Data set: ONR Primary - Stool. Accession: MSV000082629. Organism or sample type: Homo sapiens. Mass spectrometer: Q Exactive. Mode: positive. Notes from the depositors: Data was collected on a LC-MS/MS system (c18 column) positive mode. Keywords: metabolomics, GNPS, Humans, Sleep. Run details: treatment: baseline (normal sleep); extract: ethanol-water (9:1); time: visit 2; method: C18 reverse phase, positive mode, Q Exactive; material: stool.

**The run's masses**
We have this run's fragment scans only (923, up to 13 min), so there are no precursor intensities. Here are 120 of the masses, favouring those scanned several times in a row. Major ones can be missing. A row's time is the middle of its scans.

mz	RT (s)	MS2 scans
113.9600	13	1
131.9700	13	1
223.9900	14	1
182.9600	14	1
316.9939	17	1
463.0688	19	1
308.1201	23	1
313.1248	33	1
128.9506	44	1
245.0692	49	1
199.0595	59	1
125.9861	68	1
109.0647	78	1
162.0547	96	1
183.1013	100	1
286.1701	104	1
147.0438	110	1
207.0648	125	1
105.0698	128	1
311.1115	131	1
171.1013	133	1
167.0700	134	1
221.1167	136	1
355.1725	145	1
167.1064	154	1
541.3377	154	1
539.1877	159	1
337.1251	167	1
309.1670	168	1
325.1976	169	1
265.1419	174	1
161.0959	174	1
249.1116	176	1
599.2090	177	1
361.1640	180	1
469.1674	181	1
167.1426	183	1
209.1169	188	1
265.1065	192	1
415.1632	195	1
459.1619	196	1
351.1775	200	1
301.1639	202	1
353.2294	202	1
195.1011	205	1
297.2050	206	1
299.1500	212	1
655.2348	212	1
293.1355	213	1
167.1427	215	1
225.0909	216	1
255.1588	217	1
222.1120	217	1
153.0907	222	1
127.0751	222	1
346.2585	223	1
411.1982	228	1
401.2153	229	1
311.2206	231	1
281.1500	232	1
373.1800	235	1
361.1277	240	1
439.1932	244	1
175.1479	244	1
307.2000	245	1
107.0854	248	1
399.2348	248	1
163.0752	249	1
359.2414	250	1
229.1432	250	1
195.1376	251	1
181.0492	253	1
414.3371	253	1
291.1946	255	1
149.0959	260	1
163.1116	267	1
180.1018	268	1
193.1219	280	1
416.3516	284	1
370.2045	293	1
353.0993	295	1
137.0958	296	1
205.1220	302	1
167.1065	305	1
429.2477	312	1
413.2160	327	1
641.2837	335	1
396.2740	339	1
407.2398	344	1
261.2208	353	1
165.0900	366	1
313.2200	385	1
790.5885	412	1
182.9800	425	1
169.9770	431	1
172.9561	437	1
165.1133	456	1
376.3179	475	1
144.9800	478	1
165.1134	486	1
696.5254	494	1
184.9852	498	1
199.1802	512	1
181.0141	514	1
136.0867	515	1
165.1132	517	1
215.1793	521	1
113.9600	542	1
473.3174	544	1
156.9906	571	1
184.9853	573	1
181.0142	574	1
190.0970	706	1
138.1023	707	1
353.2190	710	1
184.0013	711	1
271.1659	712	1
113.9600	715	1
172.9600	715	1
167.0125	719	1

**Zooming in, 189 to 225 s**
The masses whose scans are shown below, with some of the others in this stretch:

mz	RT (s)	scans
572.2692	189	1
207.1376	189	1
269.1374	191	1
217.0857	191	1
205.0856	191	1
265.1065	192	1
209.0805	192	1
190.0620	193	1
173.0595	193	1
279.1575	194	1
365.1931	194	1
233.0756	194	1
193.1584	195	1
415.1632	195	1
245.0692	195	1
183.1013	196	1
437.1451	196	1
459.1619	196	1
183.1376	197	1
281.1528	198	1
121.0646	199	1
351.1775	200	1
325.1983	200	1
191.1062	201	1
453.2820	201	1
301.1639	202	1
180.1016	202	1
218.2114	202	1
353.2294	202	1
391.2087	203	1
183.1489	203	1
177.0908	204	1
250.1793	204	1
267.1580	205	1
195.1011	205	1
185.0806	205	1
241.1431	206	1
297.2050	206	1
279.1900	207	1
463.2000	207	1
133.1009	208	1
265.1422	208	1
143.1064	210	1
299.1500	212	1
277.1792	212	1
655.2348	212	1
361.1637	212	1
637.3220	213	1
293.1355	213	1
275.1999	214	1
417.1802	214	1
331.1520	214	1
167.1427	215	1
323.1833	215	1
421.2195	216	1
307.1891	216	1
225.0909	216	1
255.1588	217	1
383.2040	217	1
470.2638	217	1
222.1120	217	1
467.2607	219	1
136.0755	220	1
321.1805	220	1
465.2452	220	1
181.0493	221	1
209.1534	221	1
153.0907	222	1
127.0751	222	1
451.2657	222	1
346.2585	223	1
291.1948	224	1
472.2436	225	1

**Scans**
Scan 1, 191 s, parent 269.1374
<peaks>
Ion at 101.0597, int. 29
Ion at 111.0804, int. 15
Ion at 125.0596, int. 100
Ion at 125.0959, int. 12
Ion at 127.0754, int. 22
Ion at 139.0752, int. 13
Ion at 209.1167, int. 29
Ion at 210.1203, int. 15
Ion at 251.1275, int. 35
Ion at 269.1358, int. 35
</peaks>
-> Composition C14H21O5+; not identified further.
Assigned peaks:
- 101.0597 C5H9O2+
- 111.0804 C7H11O+
- 125.0596 C7H9O2+
- 125.0959 C8H13O+
- 127.0754 C7H11O2+
- 139.0752 C8H11O2+
- 209.1167 C12H17O3+
- 251.1275 C14H19O4+
- 269.1358 C14H21O5+ precursor

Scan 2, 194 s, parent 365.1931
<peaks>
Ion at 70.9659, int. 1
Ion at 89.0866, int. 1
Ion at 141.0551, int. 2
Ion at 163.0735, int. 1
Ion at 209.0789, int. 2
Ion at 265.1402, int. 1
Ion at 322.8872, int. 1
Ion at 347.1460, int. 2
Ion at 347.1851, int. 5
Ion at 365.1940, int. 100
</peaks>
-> Best ion formula, uncertain: C18H30NaO6+.

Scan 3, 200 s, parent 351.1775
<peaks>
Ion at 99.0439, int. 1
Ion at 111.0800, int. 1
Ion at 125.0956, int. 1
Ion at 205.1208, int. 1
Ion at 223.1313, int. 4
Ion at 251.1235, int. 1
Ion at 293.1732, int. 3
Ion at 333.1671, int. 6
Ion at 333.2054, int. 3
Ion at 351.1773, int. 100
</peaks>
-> Ion C17H28NaO6+, likely [M+Na]+ of C17H28O6; structure open.
Assigned peaks:
- 99.0439 C5H7O2+
- 111.0800 C7H11O+
- 125.0956 C8H13O+
- 293.1732 C15H26NaO4+
- 333.1671 C17H26NaO5+
- 351.1773 C17H28NaO6+ precursor

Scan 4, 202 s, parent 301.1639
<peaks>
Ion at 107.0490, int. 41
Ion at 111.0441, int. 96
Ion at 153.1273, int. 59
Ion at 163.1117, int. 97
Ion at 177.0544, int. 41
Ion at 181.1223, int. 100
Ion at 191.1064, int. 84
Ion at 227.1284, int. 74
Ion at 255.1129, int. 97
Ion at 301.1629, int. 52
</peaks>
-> Best ion formula, uncertain: C15H25O6+.
Assigned peaks:
- 107.0490 C7H7O+
- 111.0441 C6H7O2+
- 153.1273 C10H17O+
- 163.1117 C11H15O+
- 181.1223 C11H17O2+
- 191.1064 C12H15O2+
- 227.1284 C12H19O4+
- 301.1629 C15H25O6+ precursor

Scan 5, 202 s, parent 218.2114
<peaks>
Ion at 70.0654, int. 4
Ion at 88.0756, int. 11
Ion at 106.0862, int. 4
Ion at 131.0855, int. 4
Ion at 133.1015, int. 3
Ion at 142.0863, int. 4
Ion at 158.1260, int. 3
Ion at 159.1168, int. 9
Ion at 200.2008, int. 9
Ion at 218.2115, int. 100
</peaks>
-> Ion C12H28NO2+, likely [M+H]+ of C12H27NO2; structure open.

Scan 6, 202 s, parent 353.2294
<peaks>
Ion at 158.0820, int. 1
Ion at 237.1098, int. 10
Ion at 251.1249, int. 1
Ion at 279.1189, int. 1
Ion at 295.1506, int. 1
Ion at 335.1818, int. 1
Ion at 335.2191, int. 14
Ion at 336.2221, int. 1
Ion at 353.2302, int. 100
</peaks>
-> Ion C18H34NaO5+, likely [M+Na]+ of C18H34O5; structure open.
Assigned peaks:
- 237.1098 C11H18NaO4+
- 251.1249 C12H20NaO4+
- 295.1506 C14H24NaO5+
- 335.2191 C18H32NaO4+
- 353.2302 C18H34NaO5+ precursor

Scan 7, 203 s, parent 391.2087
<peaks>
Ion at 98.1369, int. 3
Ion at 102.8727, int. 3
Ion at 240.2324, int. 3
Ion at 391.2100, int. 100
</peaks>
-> Best ion formula, uncertain: C20H32NaO6+.

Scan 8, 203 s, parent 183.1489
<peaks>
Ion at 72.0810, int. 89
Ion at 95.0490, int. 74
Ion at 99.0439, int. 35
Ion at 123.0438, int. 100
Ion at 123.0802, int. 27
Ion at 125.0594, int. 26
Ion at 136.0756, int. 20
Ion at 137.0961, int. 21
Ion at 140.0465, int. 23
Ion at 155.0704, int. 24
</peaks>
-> Ion C10H19N2O+, likely [M+H]+ of C10H18N2O; structure open.
Assigned peaks:
- 72.0810 C4H10N+
- 95.0490 C6H7O+
- 123.0802 C8H11O+
- 137.0961 C9H13O+

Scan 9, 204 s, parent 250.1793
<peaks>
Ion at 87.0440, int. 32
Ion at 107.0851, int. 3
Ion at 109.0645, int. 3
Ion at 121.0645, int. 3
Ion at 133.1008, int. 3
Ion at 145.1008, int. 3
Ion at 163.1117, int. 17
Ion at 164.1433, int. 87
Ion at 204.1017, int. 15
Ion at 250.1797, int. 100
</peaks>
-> Composition C15H24NO2+; not identified further.
Assigned peaks:
- 87.0440 C4H7O2+
- 163.1117 C11H15O+
- 164.1433 C11H18N+
- 250.1797 C15H24NO2+ precursor

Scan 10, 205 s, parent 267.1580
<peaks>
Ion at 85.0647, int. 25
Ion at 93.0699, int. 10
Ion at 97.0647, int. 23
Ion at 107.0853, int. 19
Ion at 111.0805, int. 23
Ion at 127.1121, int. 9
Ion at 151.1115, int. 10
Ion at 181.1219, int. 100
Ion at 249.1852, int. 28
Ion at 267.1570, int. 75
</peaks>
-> Formula candidates: C15H23O4+ 0.87. If C15H23O4+: peaks explained: 181.1219 C11H17O2+, 151.1115 C10H15O+, 127.1121 C8H15O+, 111.0805 C7H11O+, 107.0853 C8H11+, 97.0647 C6H9O+, 93.0699 C7H9+, 85.0647 C5H9O+.

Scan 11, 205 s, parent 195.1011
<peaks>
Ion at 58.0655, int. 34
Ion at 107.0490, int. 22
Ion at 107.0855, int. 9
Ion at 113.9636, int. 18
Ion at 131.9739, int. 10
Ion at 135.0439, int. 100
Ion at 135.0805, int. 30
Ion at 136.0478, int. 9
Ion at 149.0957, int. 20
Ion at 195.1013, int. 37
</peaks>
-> Ion C11H15O3+, likely [M+H]+ of C11H14O3; structure open. A better scan would help confirm this.
Chance of each structure for C11H14O3 [M+H]+:
- Methoxyeugenol, C=CCc1cc(OC)c(O)c(OC)c1: 17%
- 5-methoxy-5-prop-2-enyl-4H-1,3-benzodioxole, C=CCC1(OC)C=CC2=C(C1)OCO2: 4%
- C=CCC12CCCCC1C(=O)OC2=O: 4%
- none of these: 75%
Assigned peaks:
- 107.0490 C7H7O+
- 107.0855 C8H11+
- 135.0439 C8H7O2+
- 135.0805 C9H11O+
- 149.0957 C10H13O+
- 195.1013 C11H15O3+ precursor

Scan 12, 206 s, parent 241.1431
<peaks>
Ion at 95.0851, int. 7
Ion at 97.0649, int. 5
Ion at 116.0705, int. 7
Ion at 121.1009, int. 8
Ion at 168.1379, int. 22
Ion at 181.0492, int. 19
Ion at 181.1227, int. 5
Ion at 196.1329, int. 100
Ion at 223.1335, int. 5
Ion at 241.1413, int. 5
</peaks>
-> Composition C13H21O4+; not identified further. A better scan would help confirm this. Much of the strong signal is not assigned to this ion.

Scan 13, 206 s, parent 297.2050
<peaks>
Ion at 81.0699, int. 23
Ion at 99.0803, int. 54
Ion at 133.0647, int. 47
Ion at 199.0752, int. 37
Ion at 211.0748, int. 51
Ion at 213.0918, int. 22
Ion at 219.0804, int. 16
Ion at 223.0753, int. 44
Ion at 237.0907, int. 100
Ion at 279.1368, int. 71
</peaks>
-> Low-mass fragments fit 99.0803 C6H11O+, 81.0699 C6H9+.

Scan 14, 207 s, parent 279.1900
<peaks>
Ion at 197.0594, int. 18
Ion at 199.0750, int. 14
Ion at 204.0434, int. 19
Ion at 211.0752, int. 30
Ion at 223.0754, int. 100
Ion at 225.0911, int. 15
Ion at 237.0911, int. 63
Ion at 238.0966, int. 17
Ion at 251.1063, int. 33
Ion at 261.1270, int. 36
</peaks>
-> No annotation.

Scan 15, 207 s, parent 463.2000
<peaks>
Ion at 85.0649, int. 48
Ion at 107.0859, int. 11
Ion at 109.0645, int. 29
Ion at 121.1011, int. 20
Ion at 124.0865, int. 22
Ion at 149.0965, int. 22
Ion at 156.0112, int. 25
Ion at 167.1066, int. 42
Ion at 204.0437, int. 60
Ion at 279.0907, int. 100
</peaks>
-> Ion C22H31N4O5S+, likely [M+H]+ of C22H30N4O5S; structure open.
Assigned peaks:
- 85.0649 C5H9O+
- 107.0859 C8H11+
- 109.0645 C7H9O+
- 121.1011 C9H13+
- 124.0865 C6H10N3+
- 149.0965 C10H13O+
- 156.0112 C6H6NO2S+
- 167.1066 C10H15O2+
- 279.0907 C12H15N4O2S+

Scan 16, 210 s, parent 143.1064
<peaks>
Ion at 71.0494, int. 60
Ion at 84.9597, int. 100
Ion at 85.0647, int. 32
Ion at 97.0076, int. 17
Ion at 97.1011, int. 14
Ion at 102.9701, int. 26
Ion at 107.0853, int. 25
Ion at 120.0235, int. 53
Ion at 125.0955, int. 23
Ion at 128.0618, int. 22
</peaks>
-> Composition C8H15O2+; not identified further.

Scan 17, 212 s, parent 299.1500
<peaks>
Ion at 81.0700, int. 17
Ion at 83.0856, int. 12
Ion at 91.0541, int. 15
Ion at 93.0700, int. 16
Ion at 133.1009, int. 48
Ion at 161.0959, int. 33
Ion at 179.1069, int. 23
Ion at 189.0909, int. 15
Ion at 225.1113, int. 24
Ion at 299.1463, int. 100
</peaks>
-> Low-mass fragments fit 133.1009 C10H13+, 93.0700 C7H9+, 91.0541 C7H7+, 83.0856 C6H11+, 81.0700 C6H9+. Often a marker: 91.0541 (benzyl or tropylium); isomers are possible.

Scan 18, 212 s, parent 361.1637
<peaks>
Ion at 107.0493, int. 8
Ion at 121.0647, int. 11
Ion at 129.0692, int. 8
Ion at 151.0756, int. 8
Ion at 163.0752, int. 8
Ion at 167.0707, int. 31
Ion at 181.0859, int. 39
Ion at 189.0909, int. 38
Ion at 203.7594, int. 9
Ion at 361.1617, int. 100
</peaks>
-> The ion at 181.0859 would be the monomer if this is a proton-bound dimer. Formula candidates: C20H25O6+ 0.81. If right, neutral C20H24O6, [M+H]+. If C20H25O6+: peaks explained: 189.0909 C12H13O2+, 181.0859 C10H13O3+, 167.0707 C9H11O3+, 163.0752 C10H11O2+, 151.0756 C9H11O2+, 129.0692 C10H9+, 121.0647 C8H9O+, 107.0493 C7H7O+.

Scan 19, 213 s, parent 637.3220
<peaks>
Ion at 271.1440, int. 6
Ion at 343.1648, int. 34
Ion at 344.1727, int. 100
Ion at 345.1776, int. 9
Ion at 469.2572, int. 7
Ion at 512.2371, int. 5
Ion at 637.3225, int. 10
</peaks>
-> Best ion formula, uncertain: C34H45N4O8+. This ion alone may not settle the call.
Assigned peaks:
- 271.1440 C16H19N2O2+
- 343.1648 C19H23N2O4+
- 344.1727 C19H24N2O4+•
- 469.2572 C28H37O6+
- 512.2371 C27H34N3O7+
- 637.3225 C34H45N4O8+ precursor

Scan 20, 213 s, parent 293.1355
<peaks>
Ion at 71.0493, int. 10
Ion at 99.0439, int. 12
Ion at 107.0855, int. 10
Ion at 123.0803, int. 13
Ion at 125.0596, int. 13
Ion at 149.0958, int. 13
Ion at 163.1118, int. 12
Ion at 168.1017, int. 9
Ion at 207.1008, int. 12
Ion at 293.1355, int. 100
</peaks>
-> Composition C14H22NaO5+; not identified further. This ion alone may not settle the call.
Assigned peaks:
- 71.0493 C4H7O+
- 99.0439 C5H7O2+
- 107.0855 C8H11+
- 123.0803 C8H11O+
- 125.0596 C7H9O2+
- 149.0958 C10H13O+
- 163.1118 C11H15O+
- 207.1008 C12H15O3+
- 293.1355 C14H22NaO5+ precursor

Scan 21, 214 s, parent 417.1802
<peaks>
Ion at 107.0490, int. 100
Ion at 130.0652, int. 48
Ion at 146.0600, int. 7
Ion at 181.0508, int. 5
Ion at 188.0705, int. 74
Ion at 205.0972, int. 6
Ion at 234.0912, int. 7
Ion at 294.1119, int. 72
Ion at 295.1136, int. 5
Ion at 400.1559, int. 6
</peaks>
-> Ion C25H25N2O4+, likely [M+H]+ of C25H24N2O4; structure open.
Assigned peaks:
- 107.0490 C7H7O+
- 130.0652 C9H8N+
- 146.0600 C9H8NO+
- 188.0705 C11H10NO2+
- 205.0972 C11H13N2O2+
- 234.0912 C16H12NO+
- 294.1119 C18H16NO3+

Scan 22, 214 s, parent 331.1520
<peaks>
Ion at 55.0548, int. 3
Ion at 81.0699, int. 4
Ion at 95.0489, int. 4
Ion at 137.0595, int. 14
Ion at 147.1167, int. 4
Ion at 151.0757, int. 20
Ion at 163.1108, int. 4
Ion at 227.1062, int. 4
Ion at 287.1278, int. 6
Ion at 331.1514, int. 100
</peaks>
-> Low-mass fragments fit 151.0757 C9H11O2+, 147.1167 C11H15+, 95.0489 C6H7O+, 81.0699 C6H9+, 55.0548 C4H7+.

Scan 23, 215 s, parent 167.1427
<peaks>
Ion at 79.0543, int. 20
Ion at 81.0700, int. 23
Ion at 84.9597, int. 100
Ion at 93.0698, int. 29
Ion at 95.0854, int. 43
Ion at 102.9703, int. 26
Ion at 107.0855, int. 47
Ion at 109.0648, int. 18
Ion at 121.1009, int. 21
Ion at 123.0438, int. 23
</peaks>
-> Ion C11H19O+, likely [M+H]+ of C11H18O; structure open.
Assigned peaks:
- 79.0543 C6H7+
- 81.0700 C6H9+
- 93.0698 C7H9+
- 95.0854 C7H11+
- 107.0855 C8H11+
- 109.0648 C7H9O+
- 121.1009 C9H13+

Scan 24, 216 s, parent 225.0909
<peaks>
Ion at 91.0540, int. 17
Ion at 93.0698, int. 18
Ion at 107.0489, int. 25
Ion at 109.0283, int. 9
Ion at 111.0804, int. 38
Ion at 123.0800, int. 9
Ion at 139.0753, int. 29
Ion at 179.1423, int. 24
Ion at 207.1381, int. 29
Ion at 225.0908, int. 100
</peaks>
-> Ion C15H13O2+, likely [M+H]+ of C15H12O2; structure open.

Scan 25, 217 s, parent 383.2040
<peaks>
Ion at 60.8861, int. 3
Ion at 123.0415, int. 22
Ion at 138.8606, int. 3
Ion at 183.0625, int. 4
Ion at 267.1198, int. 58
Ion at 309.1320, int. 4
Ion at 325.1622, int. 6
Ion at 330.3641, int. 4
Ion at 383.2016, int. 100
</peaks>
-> Tentatively Tributyl citrate, CCCCOC(=O)CC(O)(CC(=O)OCCCC)C(=O)OCCCC (C18H32O7, [M+Na]+).
Chance of each structure for C18H32O7 [M+Na]+:
- Tributyl citrate, CCCCOC(=O)CC(O)(CC(=O)OCCCC)C(=O)OCCCC: 61%
- none of these: 39%
Assigned peaks:
- 123.0415 C5H8NaO2+
- 183.0625 C7H12NaO4+
- 267.1198 C12H20NaO5+
- 325.1622 C15H26NaO6+
- 383.2016 C18H32NaO7+ precursor

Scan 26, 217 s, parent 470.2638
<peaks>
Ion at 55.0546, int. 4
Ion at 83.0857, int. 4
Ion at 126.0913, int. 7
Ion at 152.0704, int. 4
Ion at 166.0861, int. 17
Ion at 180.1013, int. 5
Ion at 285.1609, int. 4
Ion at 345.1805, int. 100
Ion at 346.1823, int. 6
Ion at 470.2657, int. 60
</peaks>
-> Best ion formula, uncertain: C26H36N3O5+. Possibly formed in the source.
Assigned peaks:
- 83.0857 C6H11+
- 126.0913 C7H12NO+
- 166.0861 C9H12NO2+
- 180.1013 C10H14NO2+
- 345.1805 C19H25N2O4+
- 470.2657 C26H36N3O5+ precursor

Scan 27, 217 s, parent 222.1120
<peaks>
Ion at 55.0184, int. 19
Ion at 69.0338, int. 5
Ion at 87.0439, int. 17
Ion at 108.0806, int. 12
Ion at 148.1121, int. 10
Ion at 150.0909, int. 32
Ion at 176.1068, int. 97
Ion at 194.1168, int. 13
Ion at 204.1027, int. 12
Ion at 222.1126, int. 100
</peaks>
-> Ion C12H16NO3+, likely [M+H]+ of C12H15NO3; structure open.
Assigned peaks:
- 55.0184 C3H3O+
- 69.0338 C4H5O+
- 87.0439 C4H7O2+
- 108.0806 C7H10N+
- 148.1121 C10H14N+
- 150.0909 C9H12NO+
- 176.1068 C11H14NO+
- 194.1168 C11H16NO2+
- 204.1027 C12H14NO2+
- 222.1126 C12H16NO3+ precursor

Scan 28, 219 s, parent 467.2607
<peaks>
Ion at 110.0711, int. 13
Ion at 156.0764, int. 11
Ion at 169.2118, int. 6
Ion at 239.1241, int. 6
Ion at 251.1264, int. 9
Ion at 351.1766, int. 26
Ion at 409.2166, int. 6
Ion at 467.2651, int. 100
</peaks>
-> Low-mass fragments fit 156.0764 C6H10N3O2+, 110.0711 C5H8N3+. Often a marker: 110.0711 (histidine immonium); isomers are possible.

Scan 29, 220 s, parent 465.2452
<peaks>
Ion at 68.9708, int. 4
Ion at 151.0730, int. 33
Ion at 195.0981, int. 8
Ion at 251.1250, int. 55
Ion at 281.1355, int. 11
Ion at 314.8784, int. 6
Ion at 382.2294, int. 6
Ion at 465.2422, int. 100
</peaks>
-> Unknown.

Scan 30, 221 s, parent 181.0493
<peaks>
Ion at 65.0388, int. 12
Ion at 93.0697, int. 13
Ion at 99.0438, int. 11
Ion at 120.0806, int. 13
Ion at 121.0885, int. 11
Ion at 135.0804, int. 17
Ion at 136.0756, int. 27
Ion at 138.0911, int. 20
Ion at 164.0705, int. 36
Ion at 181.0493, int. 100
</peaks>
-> Low-mass fragments fit 99.0438 C5H7O2+, 93.0697 C7H9+, 65.0388 C5H5+.

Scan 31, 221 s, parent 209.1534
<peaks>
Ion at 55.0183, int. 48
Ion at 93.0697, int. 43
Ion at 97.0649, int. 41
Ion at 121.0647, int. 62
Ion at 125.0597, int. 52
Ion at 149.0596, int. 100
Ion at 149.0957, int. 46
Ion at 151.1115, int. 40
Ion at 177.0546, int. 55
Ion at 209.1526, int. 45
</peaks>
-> Composition C13H21O2+; not identified further.
Assigned peaks:
- 55.0183 C3H3O+
- 93.0697 C7H9+
- 97.0649 C6H9O+
- 121.0647 C8H9O+
- 125.0597 C7H9O2+
- 149.0957 C10H13O+
- 151.1115 C10H15O+
- 209.1526 C13H21O2+ precursor

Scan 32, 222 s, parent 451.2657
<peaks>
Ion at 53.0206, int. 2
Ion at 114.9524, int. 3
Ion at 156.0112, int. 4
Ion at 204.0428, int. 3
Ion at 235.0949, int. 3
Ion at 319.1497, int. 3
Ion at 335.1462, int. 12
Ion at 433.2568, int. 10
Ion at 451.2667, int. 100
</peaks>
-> Best ion formula, uncertain: C23H40NaO7+.
Assigned peaks:
- 235.0949 C11H16NaO4+
- 335.1462 C16H24NaO6+
- 433.2568 C23H38NaO6+
- 451.2667 C23H40NaO7+ precursor

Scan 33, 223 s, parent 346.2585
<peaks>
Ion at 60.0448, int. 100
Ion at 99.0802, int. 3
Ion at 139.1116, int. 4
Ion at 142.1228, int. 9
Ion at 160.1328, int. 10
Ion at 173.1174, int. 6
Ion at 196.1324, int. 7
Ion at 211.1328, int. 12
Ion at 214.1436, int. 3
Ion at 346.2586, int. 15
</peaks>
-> Best ion formula, uncertain: C18H36NO5+. A better scan would help confirm this.
Assigned peaks:
- 60.0448 C2H6NO+
- 142.1228 C8H16NO+
- 160.1328 C8H18NO2+
- 173.1174 C9H17O3+
- 346.2586 C18H36NO5+ precursor

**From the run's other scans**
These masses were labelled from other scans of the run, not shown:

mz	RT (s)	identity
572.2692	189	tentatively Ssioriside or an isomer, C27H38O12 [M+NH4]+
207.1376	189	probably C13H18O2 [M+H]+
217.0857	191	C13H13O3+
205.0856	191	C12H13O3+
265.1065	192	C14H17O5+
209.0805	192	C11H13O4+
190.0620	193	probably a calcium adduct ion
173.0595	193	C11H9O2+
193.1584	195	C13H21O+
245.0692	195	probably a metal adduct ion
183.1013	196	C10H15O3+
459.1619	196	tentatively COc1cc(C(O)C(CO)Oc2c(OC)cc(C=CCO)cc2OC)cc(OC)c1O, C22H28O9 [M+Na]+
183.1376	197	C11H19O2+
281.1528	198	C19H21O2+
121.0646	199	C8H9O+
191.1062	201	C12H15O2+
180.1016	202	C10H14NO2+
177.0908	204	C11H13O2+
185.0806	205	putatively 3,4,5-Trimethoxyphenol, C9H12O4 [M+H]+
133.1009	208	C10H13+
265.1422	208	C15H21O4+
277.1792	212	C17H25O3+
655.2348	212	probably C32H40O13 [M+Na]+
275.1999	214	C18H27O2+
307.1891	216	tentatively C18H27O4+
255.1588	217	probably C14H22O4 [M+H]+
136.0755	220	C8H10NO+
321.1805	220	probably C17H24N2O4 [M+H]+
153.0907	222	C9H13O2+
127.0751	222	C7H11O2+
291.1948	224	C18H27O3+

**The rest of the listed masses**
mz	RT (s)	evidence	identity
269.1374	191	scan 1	C14H21O5+
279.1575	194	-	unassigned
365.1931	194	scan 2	tentatively C18H30NaO6+
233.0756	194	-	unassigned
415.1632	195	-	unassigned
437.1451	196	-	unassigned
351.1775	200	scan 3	probably C17H28O6 [M+Na]+
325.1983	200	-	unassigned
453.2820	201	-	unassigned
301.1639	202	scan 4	tentatively C15H25O6+
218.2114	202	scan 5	probably C12H27NO2 [M+H]+
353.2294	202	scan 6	probably C18H34O5 [M+Na]+
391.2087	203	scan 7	tentatively C20H32NaO6+
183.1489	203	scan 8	probably C10H18N2O [M+H]+
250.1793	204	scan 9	C15H24NO2+
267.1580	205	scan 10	unassigned
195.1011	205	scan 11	probably C11H14O3 [M+H]+
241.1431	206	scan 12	probably C13H21O4+ (the spectrum may be mixed)
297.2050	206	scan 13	unassigned
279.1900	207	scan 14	unassigned
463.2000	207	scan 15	probably C22H30N4O5S [M+H]+
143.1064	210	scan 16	probably C8H15O2+
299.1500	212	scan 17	unassigned
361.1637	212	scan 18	unassigned
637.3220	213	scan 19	tentatively C34H45N4O8+
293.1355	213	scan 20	probably C14H22NaO5+
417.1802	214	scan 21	probably C25H24N2O4 [M+H]+
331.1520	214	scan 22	unassigned
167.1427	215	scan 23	probably C11H18O [M+H]+
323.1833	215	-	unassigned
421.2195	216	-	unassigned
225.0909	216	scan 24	probably C15H12O2 [M+H]+
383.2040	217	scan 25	tentatively Tributyl citrate, C18H32O7 [M+Na]+, usually a lab contaminant
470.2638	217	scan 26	tentatively C26H36N3O5+
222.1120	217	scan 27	probably C12H15NO3 [M+H]+
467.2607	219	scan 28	unassigned
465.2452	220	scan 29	unassigned
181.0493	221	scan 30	unassigned
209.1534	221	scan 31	C13H21O2+
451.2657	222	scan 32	tentatively C23H40NaO7+
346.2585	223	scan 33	tentatively C18H36NO5+
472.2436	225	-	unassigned